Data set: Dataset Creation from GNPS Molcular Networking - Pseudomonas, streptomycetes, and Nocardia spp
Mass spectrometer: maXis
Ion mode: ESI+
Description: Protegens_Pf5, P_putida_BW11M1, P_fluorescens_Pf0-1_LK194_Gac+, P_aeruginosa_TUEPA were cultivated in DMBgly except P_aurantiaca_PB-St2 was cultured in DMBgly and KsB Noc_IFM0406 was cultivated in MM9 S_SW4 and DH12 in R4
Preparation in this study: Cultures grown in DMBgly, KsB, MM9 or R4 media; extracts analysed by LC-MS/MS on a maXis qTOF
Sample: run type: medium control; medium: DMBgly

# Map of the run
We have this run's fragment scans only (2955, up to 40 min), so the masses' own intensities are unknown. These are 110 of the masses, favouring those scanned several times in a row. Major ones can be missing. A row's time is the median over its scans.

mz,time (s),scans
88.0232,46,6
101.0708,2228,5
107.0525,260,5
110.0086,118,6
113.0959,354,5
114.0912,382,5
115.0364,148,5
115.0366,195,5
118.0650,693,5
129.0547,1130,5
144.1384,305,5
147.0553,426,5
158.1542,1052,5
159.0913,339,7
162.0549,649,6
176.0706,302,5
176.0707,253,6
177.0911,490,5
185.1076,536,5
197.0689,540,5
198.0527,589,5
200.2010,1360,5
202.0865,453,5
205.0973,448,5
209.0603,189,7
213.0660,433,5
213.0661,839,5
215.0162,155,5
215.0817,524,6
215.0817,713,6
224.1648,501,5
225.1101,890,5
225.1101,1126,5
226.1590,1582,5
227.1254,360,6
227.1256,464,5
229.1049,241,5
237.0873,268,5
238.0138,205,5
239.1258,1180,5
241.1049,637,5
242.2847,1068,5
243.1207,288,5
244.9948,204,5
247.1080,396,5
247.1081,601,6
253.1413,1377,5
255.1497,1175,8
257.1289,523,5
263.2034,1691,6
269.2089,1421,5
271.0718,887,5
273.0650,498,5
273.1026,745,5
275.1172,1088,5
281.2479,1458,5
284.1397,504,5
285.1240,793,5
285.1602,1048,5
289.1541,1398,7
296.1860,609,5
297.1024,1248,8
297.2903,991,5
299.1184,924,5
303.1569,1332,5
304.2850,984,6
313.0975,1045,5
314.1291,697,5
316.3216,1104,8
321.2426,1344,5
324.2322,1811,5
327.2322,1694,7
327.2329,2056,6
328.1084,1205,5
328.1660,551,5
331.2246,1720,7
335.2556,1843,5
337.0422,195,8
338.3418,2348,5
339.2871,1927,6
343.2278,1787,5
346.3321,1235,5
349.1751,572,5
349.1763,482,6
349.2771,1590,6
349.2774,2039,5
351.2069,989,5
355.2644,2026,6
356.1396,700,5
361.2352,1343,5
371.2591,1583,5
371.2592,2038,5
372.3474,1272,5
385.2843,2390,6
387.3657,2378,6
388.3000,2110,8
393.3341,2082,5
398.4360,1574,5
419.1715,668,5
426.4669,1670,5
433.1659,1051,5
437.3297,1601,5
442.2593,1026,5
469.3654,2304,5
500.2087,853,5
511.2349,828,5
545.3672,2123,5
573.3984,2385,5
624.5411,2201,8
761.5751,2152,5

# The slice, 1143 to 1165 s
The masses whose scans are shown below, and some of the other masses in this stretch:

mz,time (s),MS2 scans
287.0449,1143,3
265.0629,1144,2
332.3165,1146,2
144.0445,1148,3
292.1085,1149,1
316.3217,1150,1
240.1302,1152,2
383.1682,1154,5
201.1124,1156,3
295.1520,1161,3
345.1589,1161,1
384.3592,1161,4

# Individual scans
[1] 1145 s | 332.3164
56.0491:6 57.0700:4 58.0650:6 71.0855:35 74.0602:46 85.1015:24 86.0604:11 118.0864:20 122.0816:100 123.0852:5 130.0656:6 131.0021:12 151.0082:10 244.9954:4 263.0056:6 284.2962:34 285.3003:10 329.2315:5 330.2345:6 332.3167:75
Tentative composition C19H42NO3+.
Peak assignments:
56.0491 = C3H6N+
57.0700 = C4H9+
58.0650 = C3H8N+
71.0855 = C5H11+
74.0602 = C3H8NO+
85.1015 = C6H13+
86.0604 = C4H8NO+
118.0864 = C5H12NO2+
122.0816 = C4H12NO3+
284.2962 = C18H38NO+ loss of CH4O2
332.3167 = C19H42NO3+ (precursor)

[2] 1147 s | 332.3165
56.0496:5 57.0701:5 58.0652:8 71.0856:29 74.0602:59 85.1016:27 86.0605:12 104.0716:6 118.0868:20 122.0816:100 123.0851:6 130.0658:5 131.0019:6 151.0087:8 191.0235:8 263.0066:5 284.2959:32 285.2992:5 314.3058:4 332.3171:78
The ion is C19H42NO3+. Likely class: Organonitrogen compounds.
Ranked candidates for C19H42NO3 [M]+:
CCCCCCCCCCCCCCC[N+](O)(CCO)CCO (in silico), p=0.15
other, p=0.85
Peak assignments:
56.0496 = C3H6N+
57.0701 = C4H9+
58.0652 = C3H8N+
71.0856 = C5H11+
74.0602 = C3H8NO+
85.1016 = C6H13+
86.0605 = C4H8NO+
104.0716 = C4H10NO2+
118.0868 = C5H12NO2+
122.0816 = C4H12NO3+
284.2959 = C18H38NO+ loss of CH4O2
314.3058 = C19H40NO2+ loss of H2O
332.3171 = C19H42NO3+ (precursor)

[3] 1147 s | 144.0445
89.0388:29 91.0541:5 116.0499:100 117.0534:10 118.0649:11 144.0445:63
Tentative composition C9H6NO+. Possibly formed in the source.
Peak assignments:
89.0388 = C7H5+ loss of C2HNO
116.0499 = C8H6N+ loss of CO
144.0445 = C9H6NO+ (precursor)

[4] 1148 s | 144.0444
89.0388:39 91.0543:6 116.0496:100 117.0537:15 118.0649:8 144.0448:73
Tentative composition C9H6NO+. Possibly formed in the source.
Peak assignments:
89.0388 = C7H5+ loss of C2HNO
116.0496 = C8H6N+ loss of CO
144.0448 = C9H6NO+ (precursor)

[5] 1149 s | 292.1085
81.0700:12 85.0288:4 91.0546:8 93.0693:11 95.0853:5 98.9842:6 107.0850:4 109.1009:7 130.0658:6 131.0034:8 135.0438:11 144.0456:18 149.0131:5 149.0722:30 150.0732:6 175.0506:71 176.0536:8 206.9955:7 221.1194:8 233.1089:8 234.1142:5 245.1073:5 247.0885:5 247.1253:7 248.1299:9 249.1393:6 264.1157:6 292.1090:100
Small ions: 130.0658 C9H8N+, 109.1009 C8H13+, 95.0853 C7H11+, 91.0546 C7H7+, 85.0288 C4H5O2+, 81.0700 C6H9+. Formula: undetermined. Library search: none.

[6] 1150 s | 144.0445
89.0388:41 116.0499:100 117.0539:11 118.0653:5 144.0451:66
Tentative composition C9H6NO+. The call may need more than this one scan.
Peak assignments:
89.0388 = C7H5+ loss of C2HNO
116.0499 = C8H6N+ loss of CO
144.0451 = C9H6NO+ (precursor)

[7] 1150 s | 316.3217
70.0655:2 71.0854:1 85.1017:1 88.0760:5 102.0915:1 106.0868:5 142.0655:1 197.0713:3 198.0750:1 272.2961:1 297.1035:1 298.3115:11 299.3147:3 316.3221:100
The ion is C19H42NO2+.
Peak assignments:
71.0854 = C5H11+
85.1017 = C6H13+
272.2961 = C17H38NO+ loss of C2H4O
298.3115 = C19H40NO+ loss of H2O
316.3221 = C19H42NO2+ (precursor)

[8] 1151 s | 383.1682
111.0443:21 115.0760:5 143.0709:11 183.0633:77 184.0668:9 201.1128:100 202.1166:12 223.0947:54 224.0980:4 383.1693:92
C17H28NaO8+; most likely C17H28O8 as [M+Na]+. No structure assigned.
Peak assignments:
111.0443 = C6H7O2+
115.0760 = C6H11O2+
143.0709 = C7H11O3+
183.0633 = C7H12NaO4+
201.1128 = C10H17O4+ loss of C7H11NaO4
223.0947 = C10H16NaO4+ loss of C7H12O4
383.1693 = C17H28NaO8+ (precursor)

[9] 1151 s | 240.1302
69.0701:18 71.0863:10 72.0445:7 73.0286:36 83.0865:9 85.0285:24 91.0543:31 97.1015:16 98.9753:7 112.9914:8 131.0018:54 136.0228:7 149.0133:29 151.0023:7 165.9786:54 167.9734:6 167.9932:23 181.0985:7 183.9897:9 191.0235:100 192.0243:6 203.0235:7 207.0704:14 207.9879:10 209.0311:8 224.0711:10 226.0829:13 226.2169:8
Small ions: 85.0285 C4H5O2+, 73.0286 C3H5O2+, 72.0445 C3H6NO+, 69.0701 C5H9+. Formula: undetermined. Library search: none.

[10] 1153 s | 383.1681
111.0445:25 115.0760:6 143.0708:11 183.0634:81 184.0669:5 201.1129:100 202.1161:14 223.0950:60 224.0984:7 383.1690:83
C17H28NaO8+; most likely C17H28O8 as [M+Na]+. No structure assigned.
Peak assignments:
111.0445 = C6H7O2+
115.0760 = C6H11O2+
143.0708 = C7H11O3+
183.0634 = C7H12NaO4+
201.1129 = C10H17O4+ loss of C7H11NaO4
223.0950 = C10H16NaO4+ loss of C7H12O4
383.1690 = C17H28NaO8+ (precursor)

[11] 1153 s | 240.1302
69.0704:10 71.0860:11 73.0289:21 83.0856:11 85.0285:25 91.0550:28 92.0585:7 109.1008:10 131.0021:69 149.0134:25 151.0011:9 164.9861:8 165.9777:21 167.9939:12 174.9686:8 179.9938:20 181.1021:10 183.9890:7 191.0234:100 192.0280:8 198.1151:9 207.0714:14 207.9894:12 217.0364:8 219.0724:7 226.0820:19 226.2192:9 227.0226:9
Small ions: 85.0285 C4H5O2+, 83.0856 C6H11+. Formula: undetermined. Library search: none.

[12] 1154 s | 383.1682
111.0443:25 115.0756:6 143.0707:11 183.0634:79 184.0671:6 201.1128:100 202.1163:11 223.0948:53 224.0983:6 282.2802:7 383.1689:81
C17H28NaO8+; most likely C17H28O8 as [M+Na]+. No structure assigned.
Peak assignments:
111.0443 = C6H7O2+
115.0756 = C6H11O2+
143.0707 = C7H11O3+
183.0634 = C7H12NaO4+
201.1128 = C10H17O4+ loss of C7H11NaO4
223.0948 = C10H16NaO4+ loss of C7H12O4
383.1689 = C17H28NaO8+ (precursor)

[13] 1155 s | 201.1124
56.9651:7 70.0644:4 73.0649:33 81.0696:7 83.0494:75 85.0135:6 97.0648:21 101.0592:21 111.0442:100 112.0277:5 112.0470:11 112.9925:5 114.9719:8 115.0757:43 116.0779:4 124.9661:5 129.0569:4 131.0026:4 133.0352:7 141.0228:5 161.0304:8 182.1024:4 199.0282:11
The ion is C10H17O4+.
Peak assignments:
73.0649 = C4H9O+ loss of C6H8O3
81.0696 = C6H9+ loss of C4H8O4
83.0494 = C5H7O+ loss of C5H10O3
97.0648 = C6H9O+ loss of C4H8O3
101.0592 = C5H9O2+ loss of C5H8O2
111.0442 = C6H7O2+ loss of C4H10O2
115.0757 = C6H11O2+ loss of C4H6O2

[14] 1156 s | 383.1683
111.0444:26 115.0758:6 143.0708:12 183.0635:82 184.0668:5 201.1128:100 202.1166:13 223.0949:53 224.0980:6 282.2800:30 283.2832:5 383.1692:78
C17H28NaO8+; most likely C17H28O8 as [M+Na]+. No structure assigned.
Peak assignments:
111.0444 = C6H7O2+
115.0758 = C6H11O2+
143.0708 = C7H11O3+
183.0635 = C7H12NaO4+
201.1128 = C10H17O4+ loss of C7H11NaO4
223.0949 = C10H16NaO4+ loss of C7H12O4
383.1692 = C17H28NaO8+ (precursor)

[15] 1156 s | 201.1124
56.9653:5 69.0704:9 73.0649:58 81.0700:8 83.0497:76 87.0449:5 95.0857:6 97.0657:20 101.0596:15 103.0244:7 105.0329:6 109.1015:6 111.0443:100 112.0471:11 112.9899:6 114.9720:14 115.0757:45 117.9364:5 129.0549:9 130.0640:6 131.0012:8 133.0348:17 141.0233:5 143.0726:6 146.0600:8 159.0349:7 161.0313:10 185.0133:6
The ion is C10H17O4+.
Peak assignments:
69.0704 = C5H9+ loss of C5H8O4
73.0649 = C4H9O+ loss of C6H8O3
81.0700 = C6H9+ loss of C4H8O4
83.0497 = C5H7O+ loss of C5H10O3
87.0449 = C4H7O2+ loss of C6H10O2
95.0857 = C7H11+ loss of C3H6O4
97.0657 = C6H9O+ loss of C4H8O3
101.0596 = C5H9O2+ loss of C5H8O2
105.0329 = C7H5O+
109.1015 = C8H13+ loss of C2H4O4
111.0443 = C6H7O2+ loss of C4H10O2
115.0757 = C6H11O2+ loss of C4H6O2
129.0549 = C6H9O3+ loss of C4H8O

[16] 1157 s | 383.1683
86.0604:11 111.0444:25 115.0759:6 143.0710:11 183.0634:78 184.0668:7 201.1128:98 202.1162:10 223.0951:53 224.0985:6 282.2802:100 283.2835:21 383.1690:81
C17H28NaO8+; most likely C17H28O8 as [M+Na]+. No structure assigned.
Peak assignments:
111.0444 = C6H7O2+
115.0759 = C6H11O2+
143.0710 = C7H11O3+
183.0634 = C7H12NaO4+
201.1128 = C10H17O4+ loss of C7H11NaO4
223.0951 = C10H16NaO4+ loss of C7H12O4
383.1690 = C17H28NaO8+ (precursor)

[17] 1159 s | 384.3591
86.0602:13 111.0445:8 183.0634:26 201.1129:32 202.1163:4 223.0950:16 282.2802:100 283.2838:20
Small ions: 111.0445 C6H7O2+, 86.0602 C4H8NO+. Formula: undetermined. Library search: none.

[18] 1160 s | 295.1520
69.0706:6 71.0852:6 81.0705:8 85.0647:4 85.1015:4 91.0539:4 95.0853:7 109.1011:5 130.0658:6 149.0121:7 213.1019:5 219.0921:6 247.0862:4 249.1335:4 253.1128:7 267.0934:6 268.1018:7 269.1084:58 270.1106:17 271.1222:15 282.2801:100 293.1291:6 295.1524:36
Small ions: 130.0658 C9H8N+, 109.1011 C8H13+, 95.0853 C7H11+, 81.0705 C6H9+, 71.0852 C5H11+, 69.0706 C5H9+. Formula: undetermined. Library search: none.

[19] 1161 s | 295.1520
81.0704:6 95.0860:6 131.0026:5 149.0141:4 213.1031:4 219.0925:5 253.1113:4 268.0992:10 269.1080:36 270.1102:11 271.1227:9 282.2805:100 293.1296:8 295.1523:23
Small ions: 95.0860 C7H11+, 81.0704 C6H9+. Formula: undetermined. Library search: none.

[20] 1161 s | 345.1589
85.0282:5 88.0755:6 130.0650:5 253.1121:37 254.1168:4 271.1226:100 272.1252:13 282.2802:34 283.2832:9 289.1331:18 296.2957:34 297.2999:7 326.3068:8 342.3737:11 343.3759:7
Small ions: 88.0755 C4H10NO+, 85.0282 C4H5O2+. Formula: undetermined. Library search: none.

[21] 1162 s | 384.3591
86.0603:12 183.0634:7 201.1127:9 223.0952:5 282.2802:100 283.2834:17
C22H46N3O2+; most likely C22H45N3O2 as [M+H]+. No structure assigned.
Ranked candidates for C22H45N3O2 [M+H]+:
CCCCCCCCCCCCCCCC(=O)NCCNCCNC(C)=O (in silico), p=0.23
other, p=0.77
Peak assignments:
86.0603 = C4H8NO+
282.2802 = C18H36NO+ loss of C4H10N2O

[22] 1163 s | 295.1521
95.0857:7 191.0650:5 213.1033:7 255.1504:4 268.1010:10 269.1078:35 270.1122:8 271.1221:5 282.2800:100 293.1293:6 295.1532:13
Tentative composition C14H24NaO5+. The call may need more than this one scan. Much of the strong signal is not assigned to this ion.

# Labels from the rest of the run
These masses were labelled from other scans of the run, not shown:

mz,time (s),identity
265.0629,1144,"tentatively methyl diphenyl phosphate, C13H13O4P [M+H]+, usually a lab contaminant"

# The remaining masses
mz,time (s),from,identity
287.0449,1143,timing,"probably [M+Na]+ of the molecule that gives 265.0629 (tentatively methyl diphenyl phosphate), usually a lab contaminant"
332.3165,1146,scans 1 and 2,tentatively C19H42NO3+
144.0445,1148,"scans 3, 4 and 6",tentatively C9H6NO+
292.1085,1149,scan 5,unknown
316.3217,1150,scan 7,C19H42NO2+
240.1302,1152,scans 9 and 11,unknown
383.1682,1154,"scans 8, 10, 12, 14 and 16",probably C17H28O8 [M+Na]+
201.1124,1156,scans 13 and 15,C10H17O4+
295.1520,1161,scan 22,tentatively C14H24NaO5+ (the spectrum may be mixed)
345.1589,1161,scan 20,unknown
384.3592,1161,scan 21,probably C22H45N3O2 [M+H]+

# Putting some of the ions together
- At 1144 s, 2 masses probably come from one molecule, tentatively methyl diphenyl phosphate (C13H13O4P), usually a lab contaminant: 265.0629 [M+H]+ and 287.0449 [M+Na]+.